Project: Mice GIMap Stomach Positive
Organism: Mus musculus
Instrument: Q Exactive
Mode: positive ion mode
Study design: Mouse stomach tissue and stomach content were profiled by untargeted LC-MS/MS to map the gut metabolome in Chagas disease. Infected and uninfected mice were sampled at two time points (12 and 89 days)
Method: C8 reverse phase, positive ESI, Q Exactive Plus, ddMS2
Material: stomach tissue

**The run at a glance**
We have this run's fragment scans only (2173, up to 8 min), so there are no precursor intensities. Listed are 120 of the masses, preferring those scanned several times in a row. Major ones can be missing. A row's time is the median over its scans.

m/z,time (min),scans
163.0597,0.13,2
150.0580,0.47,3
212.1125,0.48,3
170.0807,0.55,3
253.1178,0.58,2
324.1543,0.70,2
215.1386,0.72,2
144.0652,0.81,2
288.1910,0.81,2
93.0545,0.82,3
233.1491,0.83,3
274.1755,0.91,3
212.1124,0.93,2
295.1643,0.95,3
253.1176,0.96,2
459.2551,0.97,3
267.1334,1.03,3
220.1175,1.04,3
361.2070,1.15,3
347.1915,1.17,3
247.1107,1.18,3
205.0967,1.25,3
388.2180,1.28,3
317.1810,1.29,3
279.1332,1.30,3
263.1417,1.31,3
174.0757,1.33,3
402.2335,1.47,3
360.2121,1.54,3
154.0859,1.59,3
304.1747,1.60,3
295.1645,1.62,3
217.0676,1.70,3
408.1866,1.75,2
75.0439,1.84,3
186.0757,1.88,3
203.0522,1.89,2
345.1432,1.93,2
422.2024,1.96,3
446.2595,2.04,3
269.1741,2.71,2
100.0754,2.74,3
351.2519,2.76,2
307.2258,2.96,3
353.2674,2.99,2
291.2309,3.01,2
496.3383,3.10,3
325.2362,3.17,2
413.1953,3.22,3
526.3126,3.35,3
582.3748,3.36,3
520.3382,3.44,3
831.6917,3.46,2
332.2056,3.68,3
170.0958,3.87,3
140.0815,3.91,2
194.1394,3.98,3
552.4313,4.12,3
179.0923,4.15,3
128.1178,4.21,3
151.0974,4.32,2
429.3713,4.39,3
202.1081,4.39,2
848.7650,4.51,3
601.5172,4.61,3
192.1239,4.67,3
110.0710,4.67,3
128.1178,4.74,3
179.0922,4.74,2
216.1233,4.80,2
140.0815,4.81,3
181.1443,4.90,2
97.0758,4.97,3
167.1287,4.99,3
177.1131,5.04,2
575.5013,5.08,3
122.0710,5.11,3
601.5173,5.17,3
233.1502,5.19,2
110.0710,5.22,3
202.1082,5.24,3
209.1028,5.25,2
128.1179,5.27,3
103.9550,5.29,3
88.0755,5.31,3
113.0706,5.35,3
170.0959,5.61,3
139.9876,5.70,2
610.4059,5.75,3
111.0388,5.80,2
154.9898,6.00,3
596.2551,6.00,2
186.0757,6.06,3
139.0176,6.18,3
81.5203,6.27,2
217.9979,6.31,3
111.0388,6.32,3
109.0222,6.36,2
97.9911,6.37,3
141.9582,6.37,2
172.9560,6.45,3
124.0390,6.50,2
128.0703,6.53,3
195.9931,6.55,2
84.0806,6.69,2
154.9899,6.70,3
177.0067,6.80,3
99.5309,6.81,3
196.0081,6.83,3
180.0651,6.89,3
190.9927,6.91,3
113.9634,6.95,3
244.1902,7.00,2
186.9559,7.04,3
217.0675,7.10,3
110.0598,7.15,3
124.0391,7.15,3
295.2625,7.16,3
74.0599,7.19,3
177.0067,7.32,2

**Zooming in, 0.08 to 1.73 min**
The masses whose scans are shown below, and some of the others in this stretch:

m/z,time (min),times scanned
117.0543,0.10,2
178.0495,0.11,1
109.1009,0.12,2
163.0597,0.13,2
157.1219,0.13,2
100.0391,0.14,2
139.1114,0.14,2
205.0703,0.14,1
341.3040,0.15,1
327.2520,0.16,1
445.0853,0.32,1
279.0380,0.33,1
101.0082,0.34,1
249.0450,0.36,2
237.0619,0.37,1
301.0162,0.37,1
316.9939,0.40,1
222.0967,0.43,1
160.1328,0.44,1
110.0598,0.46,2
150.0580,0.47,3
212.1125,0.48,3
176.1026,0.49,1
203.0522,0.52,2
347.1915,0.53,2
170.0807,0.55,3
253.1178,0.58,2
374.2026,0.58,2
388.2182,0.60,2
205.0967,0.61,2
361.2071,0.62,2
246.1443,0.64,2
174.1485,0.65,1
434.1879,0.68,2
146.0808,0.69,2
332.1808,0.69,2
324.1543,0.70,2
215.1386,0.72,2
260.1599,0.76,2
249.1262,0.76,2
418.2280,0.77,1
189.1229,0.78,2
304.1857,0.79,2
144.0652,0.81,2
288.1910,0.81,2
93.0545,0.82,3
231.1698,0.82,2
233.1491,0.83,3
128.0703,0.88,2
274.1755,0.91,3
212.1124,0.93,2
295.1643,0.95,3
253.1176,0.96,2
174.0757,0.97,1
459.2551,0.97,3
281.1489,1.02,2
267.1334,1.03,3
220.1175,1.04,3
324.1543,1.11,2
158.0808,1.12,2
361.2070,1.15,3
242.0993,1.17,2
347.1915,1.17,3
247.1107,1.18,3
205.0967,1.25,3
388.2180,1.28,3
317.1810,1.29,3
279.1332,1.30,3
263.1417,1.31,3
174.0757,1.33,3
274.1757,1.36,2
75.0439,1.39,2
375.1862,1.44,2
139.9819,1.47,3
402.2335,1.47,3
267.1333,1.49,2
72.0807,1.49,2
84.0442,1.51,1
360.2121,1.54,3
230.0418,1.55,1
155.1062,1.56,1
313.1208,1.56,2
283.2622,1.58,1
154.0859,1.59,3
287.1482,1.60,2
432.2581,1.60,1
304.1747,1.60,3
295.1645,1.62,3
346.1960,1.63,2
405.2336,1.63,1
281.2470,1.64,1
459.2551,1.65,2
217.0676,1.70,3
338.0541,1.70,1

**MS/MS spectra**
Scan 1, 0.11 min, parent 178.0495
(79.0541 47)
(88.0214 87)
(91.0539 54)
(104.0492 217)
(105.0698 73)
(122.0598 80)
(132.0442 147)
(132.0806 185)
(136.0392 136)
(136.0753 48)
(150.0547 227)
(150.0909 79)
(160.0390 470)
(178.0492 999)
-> The ion is C9H8NO3+. Confidence 0.99.
Peak formulas, by exact mass: 178.0492 C9H8NO3+ (precursor) | 160.0390 C9H6NO2+ (loss of H2O) | 150.0547 C8H8NO2+ (loss of CO) | 136.0392 C7H6NO2+ (loss of C2H2O) | 132.0442 C8H6NO+ (loss of CH2O2) | 122.0598 C7H8NO+ (loss of C2O2) | 104.0492 C7H6N+ (loss of C2H2O3) | 91.0539 C7H7+ (loss of C2HNO3) | 79.0541 C6H7+ (loss of C3HNO3)

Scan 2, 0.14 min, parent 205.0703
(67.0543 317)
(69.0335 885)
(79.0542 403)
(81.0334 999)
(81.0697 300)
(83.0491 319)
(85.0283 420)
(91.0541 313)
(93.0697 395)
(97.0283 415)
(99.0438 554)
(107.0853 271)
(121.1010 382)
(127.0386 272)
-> Formula only (level 4): ion C8H13O6+; adduct uncertain.
Peak formulas, by exact mass: 127.0386 C6H7O3+ (loss of C2H6O3) | 99.0438 C5H7O2+ | 97.0283 C5H5O2+ | 93.0697 C7H9+ | 91.0541 C7H7+ | 85.0283 C4H5O2+ | 83.0491 C5H7O+ | 81.0697 C6H9+ | 81.0334 C5H5O+ | 79.0542 C6H7+ | 69.0335 C4H5O+ | 67.0543 C5H7+

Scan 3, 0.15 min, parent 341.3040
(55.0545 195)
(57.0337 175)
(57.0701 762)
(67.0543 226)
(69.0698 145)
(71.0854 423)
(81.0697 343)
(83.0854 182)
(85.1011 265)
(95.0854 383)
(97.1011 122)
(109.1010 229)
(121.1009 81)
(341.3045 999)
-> Lipid MG 18:0 (C21H42O4, [M+H-H2O]+); chains and positions are not fixed. Confidence 0.91.
Peak formulas, by exact mass: 341.3045 C21H41O3+ (precursor) | 121.1009 C9H13+ | 109.1010 C8H13+ | 97.1011 C7H13+ | 95.0854 C7H11+ | 85.1011 C6H13+ | 83.0854 C6H11+ | 81.0697 C6H9+ | 71.0854 C5H11+ | 69.0698 C5H9+ | 67.0543 C5H7+ | 57.0701 C4H9+ | 57.0337 C3H5O+ | 55.0545 C4H7+

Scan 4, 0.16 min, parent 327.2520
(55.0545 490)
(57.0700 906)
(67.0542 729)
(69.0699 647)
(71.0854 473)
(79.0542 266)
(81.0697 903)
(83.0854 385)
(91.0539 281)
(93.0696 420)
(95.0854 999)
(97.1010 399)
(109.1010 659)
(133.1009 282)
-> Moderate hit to Avocadyne Acetate, C#CCCCCCCCCCCCC(O)CC(O)COC(C)=O; C19H34O4 as [M+H]+. The formula is firmer than the structure. Branching and double-bond position are not determined by this spectrum.
Peak formulas, by exact mass: 133.1009 C10H13+ | 109.1010 C8H13+ | 97.1010 C7H13+ | 95.0854 C7H11+ | 93.0696 C7H9+ | 91.0539 C7H7+ | 83.0854 C6H11+ | 81.0697 C6H9+ | 79.0542 C6H7+ | 69.0699 C5H9+ | 67.0542 C5H7+ | 57.0700 C4H9+ | 55.0545 C4H7+

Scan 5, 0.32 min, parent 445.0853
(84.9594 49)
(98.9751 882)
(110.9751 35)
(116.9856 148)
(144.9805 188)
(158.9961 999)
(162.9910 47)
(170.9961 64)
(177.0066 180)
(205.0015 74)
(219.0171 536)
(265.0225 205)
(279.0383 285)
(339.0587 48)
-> Mass differences fit C6H12O6 to 265.0225. Ranked ion formulas (unconfirmed): C19H22N2NaO5S2+, score 0.12.

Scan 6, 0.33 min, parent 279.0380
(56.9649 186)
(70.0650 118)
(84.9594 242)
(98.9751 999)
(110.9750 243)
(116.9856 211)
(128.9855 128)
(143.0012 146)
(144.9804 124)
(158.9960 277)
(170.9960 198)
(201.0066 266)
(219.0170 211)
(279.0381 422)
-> Probably not a sample metabolite as such: calcium adduct ion, CaC8H15O8+. Confidence 0.55.

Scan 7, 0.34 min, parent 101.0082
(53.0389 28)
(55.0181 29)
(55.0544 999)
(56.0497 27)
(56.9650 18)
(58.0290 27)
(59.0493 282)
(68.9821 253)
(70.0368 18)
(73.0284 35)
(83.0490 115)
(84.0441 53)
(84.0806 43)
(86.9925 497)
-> Mass differences fit CH4O to 68.9821.

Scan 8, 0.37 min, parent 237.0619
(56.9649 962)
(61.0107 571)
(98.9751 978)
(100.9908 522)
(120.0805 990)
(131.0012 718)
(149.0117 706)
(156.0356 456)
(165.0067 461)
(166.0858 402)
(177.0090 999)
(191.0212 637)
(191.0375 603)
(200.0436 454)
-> Mass differences fit C2H6O to 191.0212.

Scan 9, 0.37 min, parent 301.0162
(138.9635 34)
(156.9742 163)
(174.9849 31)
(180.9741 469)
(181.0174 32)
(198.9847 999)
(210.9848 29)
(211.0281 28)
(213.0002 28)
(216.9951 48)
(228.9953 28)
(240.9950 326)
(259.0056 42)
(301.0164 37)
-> The ion is C15H9O5S+. May be an in-source fragment. Confidence 0.97.
Peak formulas, by exact mass: 301.0164 C15H9O5S+ (precursor) | 259.0056 C13H7O4S+ (loss of C2H2O)

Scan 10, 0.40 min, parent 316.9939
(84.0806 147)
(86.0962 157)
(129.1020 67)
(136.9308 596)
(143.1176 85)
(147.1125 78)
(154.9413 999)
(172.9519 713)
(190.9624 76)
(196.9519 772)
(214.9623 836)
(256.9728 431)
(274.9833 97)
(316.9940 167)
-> Reads as inorganic or metal-containing ion. Confidence 0.80.

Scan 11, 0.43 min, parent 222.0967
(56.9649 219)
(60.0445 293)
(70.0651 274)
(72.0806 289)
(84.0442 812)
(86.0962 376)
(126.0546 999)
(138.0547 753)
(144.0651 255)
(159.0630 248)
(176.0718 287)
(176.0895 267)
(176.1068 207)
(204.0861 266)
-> The ion is C8H16NO6+. Confidence 1.00.
Peak formulas, by exact mass: 204.0861 C8H14NO5+ (loss of H2O) | 144.0651 C6H10NO3+ (loss of C2H6O3) | 138.0547 C7H8NO2+ | 126.0546 C6H8NO2+ | 86.0962 C5H12N+ | 84.0442 C4H6NO+ | 72.0806 C4H10N+ | 70.0651 C4H8N+ | 60.0445 C2H6NO+
Chance of each structure for C8H15NO6 [M+H]+: N-Acetyl-D-Mannosamine, CC(=O)NC(C=O)C(O)C(O)C(O)CO, p=0.36 | N-acetylglucosamine, CC(=O)NC1C(O)OC(CO)C(O)C1O, p=0.10 | CC(=O)NC(C(O)C=O)C(O)C(O)CO, p=0.04 | not listed, p=0.50

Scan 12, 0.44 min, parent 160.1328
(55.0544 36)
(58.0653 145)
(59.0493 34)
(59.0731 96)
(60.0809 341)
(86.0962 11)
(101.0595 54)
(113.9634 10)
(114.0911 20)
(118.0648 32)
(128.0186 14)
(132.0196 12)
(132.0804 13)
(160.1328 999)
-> The ion is C8H18NO2+. Confidence 1.00.
Peak formulas, by exact mass: 160.1328 C8H18NO2+ (precursor) | 114.0911 C6H12NO+ (loss of C2H6O) | 101.0595 C5H9O2+ (loss of C3H9N) | 60.0809 C3H10N+ | 59.0493 C3H7O+ | 58.0653 C3H8N+ | 55.0544 C4H7+

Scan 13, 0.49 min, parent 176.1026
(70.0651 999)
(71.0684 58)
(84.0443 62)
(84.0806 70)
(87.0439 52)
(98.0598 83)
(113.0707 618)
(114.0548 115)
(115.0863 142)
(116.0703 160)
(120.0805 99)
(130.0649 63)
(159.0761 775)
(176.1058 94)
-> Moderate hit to Citrulline, NC(=O)NCCCC(N)C(=O)O; C6H13N3O3 as [M+H]+. The formula is firmer than the structure.
Peak formulas, by exact mass: 159.0761 C6H11N2O3+ (loss of NH3) | 116.0703 C5H10NO2+ (loss of CH4N2O) | 115.0863 C5H11N2O+ (loss of CH3NO2) | 114.0548 C5H8NO2+ (loss of CH6N2O) | 113.0707 C5H9N2O+ (loss of CH5NO2) | 70.0651 C4H8N+

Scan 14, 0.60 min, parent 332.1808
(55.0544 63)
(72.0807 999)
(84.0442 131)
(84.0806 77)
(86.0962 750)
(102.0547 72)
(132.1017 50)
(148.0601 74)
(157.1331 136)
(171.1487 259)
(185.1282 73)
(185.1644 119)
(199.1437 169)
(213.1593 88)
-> C14H26N3O6+; most likely C14H25N3O6 as [M+H]+. No structure assigned. Confidence 0.96.
Peak formulas, by exact mass: 213.1593 C11H21N2O2+ | 199.1437 C10H19N2O2+ | 185.1644 C10H21N2O+ | 185.1282 C9H17N2O2+ | 171.1487 C9H19N2O+ | 157.1331 C8H17N2O+ | 148.0601 C5H10NO4+ | 132.1017 C6H14NO2+ | 102.0547 C4H8NO2+ | 86.0962 C5H12N+ | 84.0806 C5H10N+ | 84.0442 C4H6NO+ | 72.0807 C4H10N+ | 55.0544 C4H7+
Chance of each structure for C14H25N3O6 [M+H]+: Val-Val-Asp, CC(C)C(N)C(=O)NC(C(=O)NC(CC(=O)O)C(=O)O)C(C)C, p=0.16 | not listed, p=0.84

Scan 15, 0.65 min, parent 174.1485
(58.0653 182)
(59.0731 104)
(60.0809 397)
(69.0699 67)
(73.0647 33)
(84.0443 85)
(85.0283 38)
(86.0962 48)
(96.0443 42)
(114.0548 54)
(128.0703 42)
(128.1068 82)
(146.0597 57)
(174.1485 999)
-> The ion is C9H20NO2+. Confidence 1.00.
Peak formulas, by exact mass: 174.1485 C9H20NO2+ (precursor) | 128.1068 C7H14NO+ (loss of C2H6O) | 86.0962 C5H12N+ (loss of C4H8O2) | 85.0283 C4H5O2+ | 84.0443 C4H6NO+ | 73.0647 C4H9O+ | 69.0699 C5H9+ | 60.0809 C3H10N+ | 58.0653 C3H8N+
Chance of each structure for C9H19NO2 [M+H]+: 3-methyl-2-(trimethylammonio)pentanoate, CCC(C)C(C(=O)[O-])[N+](C)(C)C, p=0.17 | [(1S)-1-carboxy-3-methylbutyl]-trimethylazanium, CC(C)CC(C(=O)[O-])[N+](C)(C)C, p=0.11 | not listed, p=0.72

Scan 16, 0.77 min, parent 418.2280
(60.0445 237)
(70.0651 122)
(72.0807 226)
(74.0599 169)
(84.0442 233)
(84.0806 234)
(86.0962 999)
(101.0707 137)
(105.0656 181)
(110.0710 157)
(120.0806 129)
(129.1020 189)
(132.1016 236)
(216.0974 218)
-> C17H32N5O7+; most likely C17H31N5O7 as [M+H]+. No structure assigned. Confidence 0.72.
Peak formulas, by exact mass: 216.0974 C8H14N3O4+ | 132.1016 C6H14NO2+ | 129.1020 C6H13N2O+ | 120.0806 C8H10N+ | 110.0710 C5H8N3+ | 105.0656 C3H9N2O2+ | 101.0707 C4H9N2O+ | 86.0962 C5H12N+ | 84.0806 C5H10N+ | 84.0442 C4H6NO+ | 74.0599 C3H8NO+ | 72.0807 C4H10N+ | 70.0651 C4H8N+ | 60.0445 C2H6NO+

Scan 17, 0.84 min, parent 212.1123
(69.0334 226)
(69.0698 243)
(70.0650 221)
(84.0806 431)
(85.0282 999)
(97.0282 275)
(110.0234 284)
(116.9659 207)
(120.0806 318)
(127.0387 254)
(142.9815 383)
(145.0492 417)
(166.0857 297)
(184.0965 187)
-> The ion is C7H18NO6+. Confidence 0.91.
Peak formulas, by exact mass: 145.0492 C6H9O4+ | 127.0387 C6H7O3+ | 97.0282 C5H5O2+ | 85.0282 C4H5O2+ | 69.0698 C5H9+ | 69.0334 C4H5O+

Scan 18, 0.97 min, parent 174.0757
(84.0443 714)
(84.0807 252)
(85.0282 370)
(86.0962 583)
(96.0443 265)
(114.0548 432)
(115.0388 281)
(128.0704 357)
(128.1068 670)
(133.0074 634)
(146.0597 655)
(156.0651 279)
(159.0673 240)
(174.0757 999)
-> The ion is C7H12NO4+. Confidence 0.97.
Peak formulas, by exact mass: 174.0757 C7H12NO4+ (precursor) | 156.0651 C7H10NO3+ (loss of H2O) | 128.0704 C6H10NO2+ (loss of CH2O2) | 115.0388 C5H7O3+ (loss of C2H5NO) | 114.0548 C5H8NO2+ (loss of C2H4O2) | 96.0443 C5H6NO+ (loss of C2H6O3) | 86.0962 C5H12N+ (loss of C2O4) | 85.0282 C4H5O2+ (loss of C3H7NO2) | 84.0807 C5H10N+ (loss of C2H2O4) | 84.0443 C4H6NO+ (loss of C3H6O3)

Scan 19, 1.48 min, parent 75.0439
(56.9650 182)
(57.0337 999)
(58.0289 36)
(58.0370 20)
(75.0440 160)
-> C3H7O2+; most likely C3H6O2 as [M+H]+. No structure assigned. Confidence 0.98.
Peak formulas, by exact mass: 75.0440 C3H7O2+ (precursor) | 57.0337 C3H5O+ (loss of H2O)
Chance of each structure: propionate, CCC(=O)O as [M+H]+, p=0.21 | Reuterin, O=CCCO as [M+H]+, p=0.13 | Hydroxyacetone, CC(=O)CO as [M+H]+, p=0.11 | Glycerol, OCC(O)CO as [M+H-H2O]+, p=0.05 | not listed, p=0.50

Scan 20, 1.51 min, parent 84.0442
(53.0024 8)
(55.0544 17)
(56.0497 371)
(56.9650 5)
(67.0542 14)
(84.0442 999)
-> C4H6NO+; most likely C4H5NO as [M+H]+. No structure assigned. Confidence 0.80.
Peak formulas, by exact mass: 84.0442 C4H6NO+ (precursor) | 56.0497 C3H6N+ (loss of CO)

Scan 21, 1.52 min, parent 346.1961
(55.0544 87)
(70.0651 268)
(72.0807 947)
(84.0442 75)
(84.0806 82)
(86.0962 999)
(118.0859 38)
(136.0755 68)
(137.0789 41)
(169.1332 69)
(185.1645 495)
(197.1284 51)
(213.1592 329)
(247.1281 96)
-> [M+H]+ of C15H27N3O6; a weak lead is Leu-Asp-Val, CC(C)CC(N)C(=O)NC(CC(=O)O)C(=O)NC(C(=O)O)C(C)C or something close to it. Confidence 0.51.
Peak formulas, by exact mass: 247.1281 C10H19N2O5+ (loss of C5H9NO) | 213.1592 C11H21N2O2+ | 197.1284 C10H17N2O2+ | 185.1645 C10H21N2O+ | 169.1332 C9H17N2O+ | 136.0755 C8H10NO+ | 86.0962 C5H12N+ | 84.0806 C5H10N+ | 84.0442 C4H6NO+ | 72.0807 C4H10N+ | 70.0651 C4H8N+ | 55.0544 C4H7+

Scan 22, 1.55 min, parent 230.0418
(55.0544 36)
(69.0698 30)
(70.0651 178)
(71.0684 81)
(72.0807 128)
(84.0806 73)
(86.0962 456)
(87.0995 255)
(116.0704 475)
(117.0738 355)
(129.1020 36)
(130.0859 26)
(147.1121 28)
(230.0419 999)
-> The ion is C10H9NNaO4+. Another ion of the same compound would help confirm this. Some main peaks are unassigned, so the spectrum may be mixed.

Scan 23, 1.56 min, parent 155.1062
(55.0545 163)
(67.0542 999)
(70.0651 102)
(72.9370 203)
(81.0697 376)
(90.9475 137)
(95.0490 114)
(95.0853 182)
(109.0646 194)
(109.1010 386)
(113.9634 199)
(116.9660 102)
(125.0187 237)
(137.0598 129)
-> Mass differences fit CH2O2 to 109.1010, C2H6O to 109.0646, C2H4O2 to 95.0853. Low-mass fragments fit 109.1010 C8H13+, 109.0646 C7H9O+, 95.0853 C7H11+, 95.0490 C6H7O+, 81.0697 C6H9+, 67.0542 C5H7+, 55.0545 C4H7+.

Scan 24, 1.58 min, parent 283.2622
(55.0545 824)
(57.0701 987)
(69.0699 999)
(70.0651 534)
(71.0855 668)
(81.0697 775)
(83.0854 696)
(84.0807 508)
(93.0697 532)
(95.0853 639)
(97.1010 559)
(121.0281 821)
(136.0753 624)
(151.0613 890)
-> Low-mass fragments fit 97.1010 C7H13+, 95.0853 C7H11+, 83.0854 C6H11+, 81.0697 C6H9+, 71.0855 C5H11+, 70.0651 C4H8N+, 69.0699 C5H9+, 57.0701 C4H9+, 55.0545 C4H7+.

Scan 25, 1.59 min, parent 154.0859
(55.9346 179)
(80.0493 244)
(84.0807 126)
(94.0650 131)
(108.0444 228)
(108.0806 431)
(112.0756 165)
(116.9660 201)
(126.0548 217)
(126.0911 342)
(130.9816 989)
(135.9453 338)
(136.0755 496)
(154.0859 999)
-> The ion is C8H12NO2+. Confidence 0.99.
Peak formulas, by exact mass: 154.0859 C8H12NO2+ (precursor) | 136.0755 C8H10NO+ (loss of H2O) | 126.0911 C7H12NO+ (loss of CO) | 126.0548 C6H8NO2+ (loss of C2H4) | 112.0756 C6H10NO+ (loss of C2H2O) | 108.0806 C7H10N+ (loss of CH2O2) | 108.0444 C6H6NO+ (loss of C2H6O) | 94.0650 C6H8N+ (loss of C2H4O2) | 84.0807 C5H10N+ (loss of C3H2O2) | 80.0493 C5H6N+ (loss of C3H6O2)
Chance of each structure for C8H13NO3 [M+H-H2O]+: 4-oxo-4-pyrrolidin-2-ylbutanoic acid, O=C(O)CCC(=O)C1CCCN1, p=0.10 | not listed, p=0.90

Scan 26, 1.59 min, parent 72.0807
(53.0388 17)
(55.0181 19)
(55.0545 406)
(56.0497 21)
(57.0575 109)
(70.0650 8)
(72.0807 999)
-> The ion is C4H10N+. Confidence 1.00.
Peak formulas, by exact mass: 72.0807 C4H10N+ (precursor) | 56.0497 C3H6N+ (loss of CH4) | 55.0545 C4H7+ (loss of NH3)

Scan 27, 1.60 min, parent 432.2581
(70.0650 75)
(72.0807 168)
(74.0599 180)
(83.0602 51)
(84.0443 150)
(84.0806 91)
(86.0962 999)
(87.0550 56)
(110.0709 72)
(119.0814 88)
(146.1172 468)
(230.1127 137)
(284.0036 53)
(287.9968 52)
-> Ion formula probably C21H38NO8+. This spectrum alone may not be enough to confirm it. Confidence 0.53.

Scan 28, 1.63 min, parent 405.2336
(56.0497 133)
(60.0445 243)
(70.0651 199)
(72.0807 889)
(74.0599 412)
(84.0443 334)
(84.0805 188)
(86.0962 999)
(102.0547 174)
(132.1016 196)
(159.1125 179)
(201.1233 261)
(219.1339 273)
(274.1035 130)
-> Ion formula probably C17H33N4O7+. Confidence 0.68.
Peak formulas, by exact mass: 274.1035 C10H16N3O6+ | 219.1339 C9H19N2O4+ | 201.1233 C9H17N2O3+ | 159.1125 C7H15N2O2+ | 132.1016 C6H14NO2+ | 102.0547 C4H8NO2+ | 86.0962 C5H12N+ | 84.0805 C5H10N+ | 84.0443 C4H6NO+ | 74.0599 C3H8NO+ | 72.0807 C4H10N+ | 70.0651 C4H8N+ | 60.0445 C2H6NO+ | 56.0497 C3H6N+

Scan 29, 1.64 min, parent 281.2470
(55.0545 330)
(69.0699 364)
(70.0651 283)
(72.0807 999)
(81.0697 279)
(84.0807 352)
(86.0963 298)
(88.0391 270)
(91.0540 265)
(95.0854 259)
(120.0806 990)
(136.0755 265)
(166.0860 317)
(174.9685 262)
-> Low-mass fragments fit 95.0854 C7H11+, 81.0697 C6H9+, 72.0807 C4H10N+, 70.0651 C4H8N+, 69.0699 C5H9+, 55.0545 C4H7+.

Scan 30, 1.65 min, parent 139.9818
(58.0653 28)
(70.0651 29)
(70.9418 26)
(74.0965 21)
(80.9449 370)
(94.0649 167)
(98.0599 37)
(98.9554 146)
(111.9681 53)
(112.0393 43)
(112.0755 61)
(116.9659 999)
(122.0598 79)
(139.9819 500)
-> Reads as inorganic or metal-containing ion. Confidence 0.80.

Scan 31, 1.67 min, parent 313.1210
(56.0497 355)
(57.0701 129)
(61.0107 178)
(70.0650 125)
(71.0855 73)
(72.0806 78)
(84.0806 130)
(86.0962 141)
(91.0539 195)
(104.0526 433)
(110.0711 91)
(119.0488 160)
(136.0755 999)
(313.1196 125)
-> Likely Methionyl-tyrosine, CSCCC(N)C(=O)NC(Cc1ccc(O)cc1)C(=O)O or a close isomer (C14H20N2O4S, [M+H]+). Confidence 0.76.
Peak formulas, by exact mass: 313.1196 C14H21N2O4S+ (precursor) | 136.0755 C8H10NO+ | 119.0488 C8H7O+ | 104.0526 C4H10NS+ | 91.0539 C7H7+ | 86.0962 C5H12N+ | 84.0806 C5H10N+ | 72.0806 C4H10N+ | 71.0855 C5H11+ | 70.0650 C4H8N+ | 61.0107 C2H5S+ | 57.0701 C4H9+ | 56.0497 C3H6N+

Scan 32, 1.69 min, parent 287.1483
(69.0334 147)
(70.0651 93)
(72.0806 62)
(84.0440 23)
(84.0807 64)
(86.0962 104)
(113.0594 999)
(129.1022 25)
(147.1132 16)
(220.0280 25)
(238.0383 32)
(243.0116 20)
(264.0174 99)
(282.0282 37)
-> Low-mass fragments fit 113.0594 C6H9O2+, 86.0962 C5H12N+, 84.0807 C5H10N+, 72.0806 C4H10N+, 70.0651 C4H8N+, 69.0334 C4H5O+.

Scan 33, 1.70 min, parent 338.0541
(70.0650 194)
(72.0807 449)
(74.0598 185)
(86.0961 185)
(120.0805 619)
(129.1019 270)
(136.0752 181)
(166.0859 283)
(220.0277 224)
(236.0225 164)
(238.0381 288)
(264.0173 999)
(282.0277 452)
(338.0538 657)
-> Low-mass fragments fit 166.0859 C9H12NO2+, 136.0752 C8H10NO+, 129.1019 C6H13N2O+, 120.0805 C8H10N+, 86.0961 C5H12N+, 74.0598 C3H8NO+, 72.0807 C4H10N+, 70.0650 C4H8N+.

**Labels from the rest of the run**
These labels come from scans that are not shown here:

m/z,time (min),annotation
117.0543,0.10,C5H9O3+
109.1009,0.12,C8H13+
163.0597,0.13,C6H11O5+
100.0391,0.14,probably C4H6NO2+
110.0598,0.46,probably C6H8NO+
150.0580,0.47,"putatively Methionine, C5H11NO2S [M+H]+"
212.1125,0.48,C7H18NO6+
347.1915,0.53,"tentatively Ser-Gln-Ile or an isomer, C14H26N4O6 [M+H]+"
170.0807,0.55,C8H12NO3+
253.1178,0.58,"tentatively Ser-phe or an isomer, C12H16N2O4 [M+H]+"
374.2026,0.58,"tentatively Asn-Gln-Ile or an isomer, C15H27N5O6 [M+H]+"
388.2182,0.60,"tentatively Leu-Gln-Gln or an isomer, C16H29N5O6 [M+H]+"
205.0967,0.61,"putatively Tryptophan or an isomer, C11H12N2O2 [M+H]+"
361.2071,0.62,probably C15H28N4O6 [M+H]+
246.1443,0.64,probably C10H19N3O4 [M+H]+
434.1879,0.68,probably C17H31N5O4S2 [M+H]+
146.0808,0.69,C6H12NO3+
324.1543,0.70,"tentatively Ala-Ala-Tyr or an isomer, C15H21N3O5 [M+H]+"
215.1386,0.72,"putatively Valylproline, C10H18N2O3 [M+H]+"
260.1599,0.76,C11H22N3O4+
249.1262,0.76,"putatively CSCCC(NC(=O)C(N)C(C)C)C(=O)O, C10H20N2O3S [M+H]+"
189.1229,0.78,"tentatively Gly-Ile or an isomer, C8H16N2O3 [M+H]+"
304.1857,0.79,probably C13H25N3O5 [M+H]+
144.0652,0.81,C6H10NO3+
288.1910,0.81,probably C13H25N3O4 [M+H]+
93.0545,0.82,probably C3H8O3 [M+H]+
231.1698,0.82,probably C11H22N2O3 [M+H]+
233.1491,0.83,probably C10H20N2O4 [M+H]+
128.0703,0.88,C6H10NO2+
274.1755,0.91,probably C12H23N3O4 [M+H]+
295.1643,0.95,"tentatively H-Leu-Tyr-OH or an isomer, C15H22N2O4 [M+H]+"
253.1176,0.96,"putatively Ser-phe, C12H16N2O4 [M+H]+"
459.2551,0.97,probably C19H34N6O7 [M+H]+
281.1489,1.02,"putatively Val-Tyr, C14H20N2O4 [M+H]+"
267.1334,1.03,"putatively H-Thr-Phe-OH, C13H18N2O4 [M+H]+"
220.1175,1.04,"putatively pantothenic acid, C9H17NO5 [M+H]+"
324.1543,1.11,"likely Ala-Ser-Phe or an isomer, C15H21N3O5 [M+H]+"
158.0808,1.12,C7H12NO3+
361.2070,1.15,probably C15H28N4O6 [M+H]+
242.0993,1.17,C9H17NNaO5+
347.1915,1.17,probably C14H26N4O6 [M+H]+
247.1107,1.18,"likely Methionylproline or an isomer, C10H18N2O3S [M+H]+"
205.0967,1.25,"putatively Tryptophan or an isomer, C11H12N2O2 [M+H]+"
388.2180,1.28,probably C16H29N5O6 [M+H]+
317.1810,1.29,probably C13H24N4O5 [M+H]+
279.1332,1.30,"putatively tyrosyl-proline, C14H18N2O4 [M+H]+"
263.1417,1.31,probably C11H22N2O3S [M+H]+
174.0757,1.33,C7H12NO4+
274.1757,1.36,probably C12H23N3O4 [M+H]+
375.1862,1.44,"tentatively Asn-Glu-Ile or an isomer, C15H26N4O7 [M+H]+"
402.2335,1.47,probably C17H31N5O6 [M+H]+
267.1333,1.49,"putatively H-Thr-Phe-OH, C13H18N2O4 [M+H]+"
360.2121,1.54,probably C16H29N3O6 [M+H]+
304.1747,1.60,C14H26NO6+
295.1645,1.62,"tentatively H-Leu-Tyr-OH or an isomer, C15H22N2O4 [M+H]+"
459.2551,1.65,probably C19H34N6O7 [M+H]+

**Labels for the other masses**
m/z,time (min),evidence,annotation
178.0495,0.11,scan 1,C9H8NO3+
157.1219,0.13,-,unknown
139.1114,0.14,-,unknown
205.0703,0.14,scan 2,C8H13O6+
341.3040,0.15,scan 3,"MG 18:0, C21H42O4 [M+H-H2O]+"
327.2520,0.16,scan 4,"tentatively Avocadyne Acetate or an isomer, C19H34O4 [M+H]+"
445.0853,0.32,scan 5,unknown
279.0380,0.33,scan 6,probably a calcium adduct ion
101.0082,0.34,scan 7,unknown
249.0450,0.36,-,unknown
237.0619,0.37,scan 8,unknown
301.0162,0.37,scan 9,probably C15H9O5S+
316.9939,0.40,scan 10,probably an inorganic or metal-containing ion
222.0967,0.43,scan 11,C8H16NO6+
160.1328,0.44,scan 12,C8H18NO2+
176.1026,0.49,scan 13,"tentatively Citrulline or an isomer, C6H13N3O3 [M+H]+"
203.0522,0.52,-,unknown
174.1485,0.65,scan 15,C9H20NO2+
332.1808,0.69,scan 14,probably C14H25N3O6 [M+H]+
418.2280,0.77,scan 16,probably C17H31N5O7 [M+H]+
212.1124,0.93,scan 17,C7H18NO6+
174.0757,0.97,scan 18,C7H12NO4+
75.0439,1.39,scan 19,probably C3H6O2 [M+H]+
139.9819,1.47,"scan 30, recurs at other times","probably an inorganic or metal-containing ion (perhaps background, or a peak's tail)"
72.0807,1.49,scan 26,C4H10N+
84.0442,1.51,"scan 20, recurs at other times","probably C4H5NO [M+H]+ (perhaps background, or a peak's tail)"
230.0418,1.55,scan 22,probably C10H9NNaO4+ (the spectrum may be mixed)
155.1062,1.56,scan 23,unknown
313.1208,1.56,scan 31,"likely Methionyl-tyrosine or an isomer, C14H20N2O4S [M+H]+"
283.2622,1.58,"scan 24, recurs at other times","unknown (perhaps background, or a peak's tail)"
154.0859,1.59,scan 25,C8H12NO2+
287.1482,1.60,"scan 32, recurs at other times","unknown (perhaps background, or a peak's tail)"
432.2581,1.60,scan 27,tentatively C21H38NO8+
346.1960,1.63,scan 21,"tentatively Leu-Asp-Val or an isomer, C15H27N3O6 [M+H]+"
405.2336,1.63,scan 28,tentatively C17H33N4O7+
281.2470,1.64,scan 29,unknown
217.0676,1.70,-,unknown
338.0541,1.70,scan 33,unknown